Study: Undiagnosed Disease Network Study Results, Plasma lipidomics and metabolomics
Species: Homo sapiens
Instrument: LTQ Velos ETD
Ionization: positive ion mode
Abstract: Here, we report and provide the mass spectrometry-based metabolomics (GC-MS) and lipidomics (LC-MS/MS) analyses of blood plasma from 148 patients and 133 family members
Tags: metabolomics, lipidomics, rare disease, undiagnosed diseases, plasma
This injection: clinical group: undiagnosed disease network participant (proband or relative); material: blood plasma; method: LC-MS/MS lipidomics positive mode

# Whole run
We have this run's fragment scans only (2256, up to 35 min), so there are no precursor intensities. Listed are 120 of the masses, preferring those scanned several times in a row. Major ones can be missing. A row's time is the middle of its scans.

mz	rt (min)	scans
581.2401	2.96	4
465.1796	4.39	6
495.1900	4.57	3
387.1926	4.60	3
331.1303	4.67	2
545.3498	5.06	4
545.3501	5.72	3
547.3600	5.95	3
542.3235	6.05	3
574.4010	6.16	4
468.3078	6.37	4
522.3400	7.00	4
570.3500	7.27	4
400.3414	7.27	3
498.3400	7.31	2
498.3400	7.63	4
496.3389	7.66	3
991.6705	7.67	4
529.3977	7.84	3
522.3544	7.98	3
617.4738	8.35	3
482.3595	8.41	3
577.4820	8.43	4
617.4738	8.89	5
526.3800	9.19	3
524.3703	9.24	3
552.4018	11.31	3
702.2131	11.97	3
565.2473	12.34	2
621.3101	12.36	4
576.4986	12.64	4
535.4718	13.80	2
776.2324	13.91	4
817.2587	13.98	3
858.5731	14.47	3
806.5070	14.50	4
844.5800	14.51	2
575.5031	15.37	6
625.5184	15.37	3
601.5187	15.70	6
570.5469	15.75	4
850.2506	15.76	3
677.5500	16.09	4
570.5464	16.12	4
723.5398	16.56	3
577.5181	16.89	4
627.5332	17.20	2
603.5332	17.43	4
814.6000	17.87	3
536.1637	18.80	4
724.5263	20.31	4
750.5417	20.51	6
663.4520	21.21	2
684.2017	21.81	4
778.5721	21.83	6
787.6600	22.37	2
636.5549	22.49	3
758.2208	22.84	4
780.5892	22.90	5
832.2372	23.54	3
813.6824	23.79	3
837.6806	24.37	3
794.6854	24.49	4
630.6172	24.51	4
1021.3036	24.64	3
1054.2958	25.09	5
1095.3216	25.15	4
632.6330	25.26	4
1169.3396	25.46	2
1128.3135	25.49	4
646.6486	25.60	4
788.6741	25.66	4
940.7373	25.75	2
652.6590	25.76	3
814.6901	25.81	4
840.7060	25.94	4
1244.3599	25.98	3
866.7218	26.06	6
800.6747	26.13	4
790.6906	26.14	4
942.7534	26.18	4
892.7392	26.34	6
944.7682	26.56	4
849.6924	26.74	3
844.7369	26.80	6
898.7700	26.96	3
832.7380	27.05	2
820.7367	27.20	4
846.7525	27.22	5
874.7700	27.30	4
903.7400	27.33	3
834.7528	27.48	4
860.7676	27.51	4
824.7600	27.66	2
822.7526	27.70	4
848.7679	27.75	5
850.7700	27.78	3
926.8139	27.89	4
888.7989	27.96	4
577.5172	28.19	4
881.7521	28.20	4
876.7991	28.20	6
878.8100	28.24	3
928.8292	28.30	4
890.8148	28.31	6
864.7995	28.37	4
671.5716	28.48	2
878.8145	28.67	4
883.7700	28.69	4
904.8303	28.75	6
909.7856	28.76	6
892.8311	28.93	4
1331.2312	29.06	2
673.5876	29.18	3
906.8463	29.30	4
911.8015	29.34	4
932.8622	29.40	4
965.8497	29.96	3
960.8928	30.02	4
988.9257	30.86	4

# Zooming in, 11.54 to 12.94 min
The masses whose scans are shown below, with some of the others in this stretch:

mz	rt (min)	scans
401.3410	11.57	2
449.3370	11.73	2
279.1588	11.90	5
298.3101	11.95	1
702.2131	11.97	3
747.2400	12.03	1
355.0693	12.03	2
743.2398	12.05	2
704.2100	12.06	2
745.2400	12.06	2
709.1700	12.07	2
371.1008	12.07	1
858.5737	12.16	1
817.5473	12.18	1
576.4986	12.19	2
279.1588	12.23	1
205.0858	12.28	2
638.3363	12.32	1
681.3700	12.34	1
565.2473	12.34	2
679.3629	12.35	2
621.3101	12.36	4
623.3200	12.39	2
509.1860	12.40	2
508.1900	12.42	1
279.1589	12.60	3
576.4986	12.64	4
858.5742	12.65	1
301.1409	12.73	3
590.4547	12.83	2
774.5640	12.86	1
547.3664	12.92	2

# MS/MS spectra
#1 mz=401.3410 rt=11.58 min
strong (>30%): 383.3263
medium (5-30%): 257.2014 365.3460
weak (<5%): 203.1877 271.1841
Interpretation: The ion is C27H45O2+. A better scan would help confirm this.

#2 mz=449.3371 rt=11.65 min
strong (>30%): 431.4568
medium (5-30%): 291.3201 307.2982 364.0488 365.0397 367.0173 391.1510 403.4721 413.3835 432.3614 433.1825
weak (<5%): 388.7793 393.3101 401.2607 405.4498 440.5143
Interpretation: Best ion formula, uncertain: C26H45N2O4+. A better scan would help confirm this. Some main peaks are unassigned, so the spectrum may be mixed.

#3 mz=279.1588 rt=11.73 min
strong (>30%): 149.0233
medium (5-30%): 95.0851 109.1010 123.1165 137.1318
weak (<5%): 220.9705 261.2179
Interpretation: Tentatively Dibutyl phthalate, CCCCOC(=O)c1ccccc1C(=O)OCCCC or a related isomer (C16H22O4, [M+H]+). Confidence 0.51. Likely class: Benzene and substituted derivatives.
Peak assignments: m/z 95.0851 C7H11+; m/z 109.1010 C8H13+; m/z 123.1165 C9H15+; m/z 137.1318 C10H17+; m/z 149.0233 C8H5O3+

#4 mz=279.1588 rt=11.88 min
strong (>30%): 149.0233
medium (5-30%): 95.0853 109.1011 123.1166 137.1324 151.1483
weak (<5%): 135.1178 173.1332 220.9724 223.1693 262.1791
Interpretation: Likely formula C16H22O4 ([M+H]+, ion C16H23O4+). Confidence 0.95. Likely class: Benzene and substituted derivatives.
Peak assignments: m/z 95.0853 C7H11+; m/z 109.1011 C8H13+; m/z 123.1166 C9H15+; m/z 137.1324 C10H17+; m/z 149.0233 C8H5O3+; m/z 151.1483 C11H19+

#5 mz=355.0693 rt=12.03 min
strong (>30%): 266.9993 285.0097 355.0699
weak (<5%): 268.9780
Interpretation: Likely siloxane background ion. Confidence 0.95.

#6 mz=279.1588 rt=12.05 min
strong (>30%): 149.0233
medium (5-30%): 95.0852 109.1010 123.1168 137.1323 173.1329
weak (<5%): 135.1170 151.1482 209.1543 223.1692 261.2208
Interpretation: Likely formula C16H22O4 ([M+H]+, ion C16H23O4+). Confidence 0.95.
Peak assignments: m/z 95.0852 C7H11+; m/z 109.1010 C8H13+; m/z 123.1168 C9H15+; m/z 135.1170 C10H15+; m/z 137.1323 C10H17+; m/z 149.0233 C8H5O3+; m/z 151.1482 C11H19+; m/z 173.1329 C13H17+; m/z 223.1692 C14H23O2+ loss of C2O2

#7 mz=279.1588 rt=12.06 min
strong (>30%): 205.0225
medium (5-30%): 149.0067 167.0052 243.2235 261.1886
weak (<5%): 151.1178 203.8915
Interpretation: The ion is C16H23O4+. A better scan would help confirm this. Some main peaks are unassigned, so the spectrum may be mixed.

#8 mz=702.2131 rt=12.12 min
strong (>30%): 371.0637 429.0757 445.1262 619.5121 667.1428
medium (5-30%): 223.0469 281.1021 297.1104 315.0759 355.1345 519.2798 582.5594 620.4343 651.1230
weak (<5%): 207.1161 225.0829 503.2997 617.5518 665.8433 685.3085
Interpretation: Likely siloxane background ion. A better scan would help confirm this. Confidence 0.93.

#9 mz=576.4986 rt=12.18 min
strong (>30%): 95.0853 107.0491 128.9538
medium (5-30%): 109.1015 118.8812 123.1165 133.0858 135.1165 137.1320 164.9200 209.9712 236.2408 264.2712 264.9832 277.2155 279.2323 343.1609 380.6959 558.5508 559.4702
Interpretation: Best ion formula, uncertain: C36H66NO4+. A better scan would help confirm this. Confidence 0.78.
Peak assignments: m/z 95.0853 C7H11+; m/z 107.0491 C7H7O+; m/z 109.1015 C8H13+; m/z 123.1165 C9H15+; m/z 135.1165 C10H15+; m/z 137.1320 C10H17+; m/z 277.2155 C18H29O2+; m/z 279.2323 C18H31O2+; m/z 559.4702 C36H63O4+ loss of NH3

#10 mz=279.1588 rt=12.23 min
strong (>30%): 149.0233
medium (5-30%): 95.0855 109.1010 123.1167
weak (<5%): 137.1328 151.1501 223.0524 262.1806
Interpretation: Tentatively Dibutyl phthalate, CCCCOC(=O)c1ccccc1C(=O)OCCCC or a related isomer (C16H22O4, [M+H]+). Confidence 0.51.
Peak assignments: m/z 95.0855 C7H11+; m/z 109.1010 C8H13+; m/z 123.1167 C9H15+; m/z 137.1328 C10H17+; m/z 149.0233 C8H5O3+

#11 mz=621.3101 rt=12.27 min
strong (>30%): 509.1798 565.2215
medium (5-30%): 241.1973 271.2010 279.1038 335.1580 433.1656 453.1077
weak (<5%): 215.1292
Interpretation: The ion is C33H51O7P2+. A better scan would help confirm this. Some main peaks are unassigned, so the spectrum may be mixed.

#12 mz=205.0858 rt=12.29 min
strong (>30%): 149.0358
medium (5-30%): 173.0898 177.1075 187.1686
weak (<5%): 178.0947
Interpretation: Best ion formula, uncertain: C12H13O3+. A better scan would help confirm this. Some main peaks are unassigned, so the spectrum may be mixed.

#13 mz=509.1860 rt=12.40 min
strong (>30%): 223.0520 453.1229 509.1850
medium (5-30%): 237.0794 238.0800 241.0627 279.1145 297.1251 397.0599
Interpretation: Likely metal adduct ion. Confidence 0.66.

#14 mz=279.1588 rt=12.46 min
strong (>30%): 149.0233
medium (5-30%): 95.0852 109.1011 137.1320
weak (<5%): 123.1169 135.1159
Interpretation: Tentatively Dibutyl phthalate, CCCCOC(=O)c1ccccc1C(=O)OCCCC or a related isomer (C16H22O4, [M+H]+). Confidence 0.51.
Peak assignments: m/z 95.0852 C7H11+; m/z 109.1011 C8H13+; m/z 123.1169 C9H15+; m/z 137.1320 C10H17+; m/z 149.0233 C8H5O3+

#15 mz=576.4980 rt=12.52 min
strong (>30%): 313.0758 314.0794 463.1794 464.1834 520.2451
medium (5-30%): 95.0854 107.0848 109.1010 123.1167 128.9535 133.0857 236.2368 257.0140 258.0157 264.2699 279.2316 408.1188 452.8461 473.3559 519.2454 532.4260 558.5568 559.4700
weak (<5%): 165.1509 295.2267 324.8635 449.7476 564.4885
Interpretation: Best ion formula, uncertain: C36H66NO4+. A better scan would help confirm this. Some main peaks are unassigned, so the spectrum may be mixed.

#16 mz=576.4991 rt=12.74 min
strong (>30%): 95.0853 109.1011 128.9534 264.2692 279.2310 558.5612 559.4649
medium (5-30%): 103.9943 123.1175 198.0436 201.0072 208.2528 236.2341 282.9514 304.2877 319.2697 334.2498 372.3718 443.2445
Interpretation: Best ion formula, uncertain: C36H66NO4+. A better scan would help confirm this.

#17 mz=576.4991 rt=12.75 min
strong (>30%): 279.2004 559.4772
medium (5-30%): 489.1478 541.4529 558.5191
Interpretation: Best ion formula, uncertain: C36H66NO4+. A better scan would help confirm this.

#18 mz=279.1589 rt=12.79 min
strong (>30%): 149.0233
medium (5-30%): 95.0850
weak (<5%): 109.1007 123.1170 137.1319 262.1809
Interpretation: Tentatively Dibutyl phthalate, CCCCOC(=O)c1ccccc1C(=O)OCCCC or a related isomer (C16H22O4, [M+H]+). Confidence 0.51.
Peak assignments: m/z 95.0850 C7H11+; m/z 149.0233 C8H5O3+

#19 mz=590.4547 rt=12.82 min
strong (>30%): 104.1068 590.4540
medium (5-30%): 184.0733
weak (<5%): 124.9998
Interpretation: Tentatively the lipid LPC O-24:2 (C32H64NO6P, [M+H]+). Confidence 0.67.
Peak assignments: m/z 104.1068 C5H14NO+; m/z 184.0733 C5H15NO4P+; m/z 590.4540 C32H65NO6P+ precursor

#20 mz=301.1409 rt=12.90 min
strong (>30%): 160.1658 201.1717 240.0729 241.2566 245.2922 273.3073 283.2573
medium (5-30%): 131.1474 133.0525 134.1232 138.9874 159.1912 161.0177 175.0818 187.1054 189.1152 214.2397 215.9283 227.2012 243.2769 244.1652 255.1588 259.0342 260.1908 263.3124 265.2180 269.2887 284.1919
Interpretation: The ion is C16H22NaO4+. Another ion of the same compound would help confirm this. Some main peaks are unassigned, so the spectrum may be mixed.

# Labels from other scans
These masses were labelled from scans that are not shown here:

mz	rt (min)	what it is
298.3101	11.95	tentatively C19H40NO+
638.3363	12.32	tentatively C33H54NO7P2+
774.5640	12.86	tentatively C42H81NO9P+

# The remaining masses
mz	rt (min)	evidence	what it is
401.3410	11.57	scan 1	probably C27H45O2+
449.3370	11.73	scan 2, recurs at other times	tentatively C26H45N2O4+ (the spectrum may be mixed) (perhaps background, or a peak's tail)
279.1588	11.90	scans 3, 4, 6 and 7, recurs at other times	tentatively Dibutyl phthalate or an isomer, C16H22O4 [M+H]+, usually a lab contaminant (perhaps background, or a peak's tail)
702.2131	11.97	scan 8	probably a siloxane background ion
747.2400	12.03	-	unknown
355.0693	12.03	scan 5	probably a siloxane background ion
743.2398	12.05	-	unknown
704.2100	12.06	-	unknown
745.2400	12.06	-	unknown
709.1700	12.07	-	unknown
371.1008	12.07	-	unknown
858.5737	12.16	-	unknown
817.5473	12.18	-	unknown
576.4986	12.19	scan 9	tentatively C36H66NO4+
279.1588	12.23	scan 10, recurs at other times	tentatively Dibutyl phthalate or an isomer, C16H22O4 [M+H]+, usually a lab contaminant (perhaps background, or a peak's tail)
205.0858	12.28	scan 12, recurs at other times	tentatively C12H13O3+ (the spectrum may be mixed) (perhaps background, or a peak's tail)
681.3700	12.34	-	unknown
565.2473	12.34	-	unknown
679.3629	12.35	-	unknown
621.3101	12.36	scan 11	probably C33H51O7P2+ (the spectrum may be mixed)
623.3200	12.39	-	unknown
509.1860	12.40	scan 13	probably a metal adduct ion
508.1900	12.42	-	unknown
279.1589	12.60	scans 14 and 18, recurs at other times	tentatively Dibutyl phthalate or an isomer, C16H22O4 [M+H]+, usually a lab contaminant (perhaps background, or a peak's tail)
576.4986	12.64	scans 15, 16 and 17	tentatively C36H66NO4+ (the spectrum may be mixed)
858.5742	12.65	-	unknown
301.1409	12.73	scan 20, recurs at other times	probably C16H22NaO4+ (the spectrum may be mixed) (perhaps background, or a peak's tail)
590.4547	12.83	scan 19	tentatively LPC O-24:2, C32H64NO6P [M+H]+
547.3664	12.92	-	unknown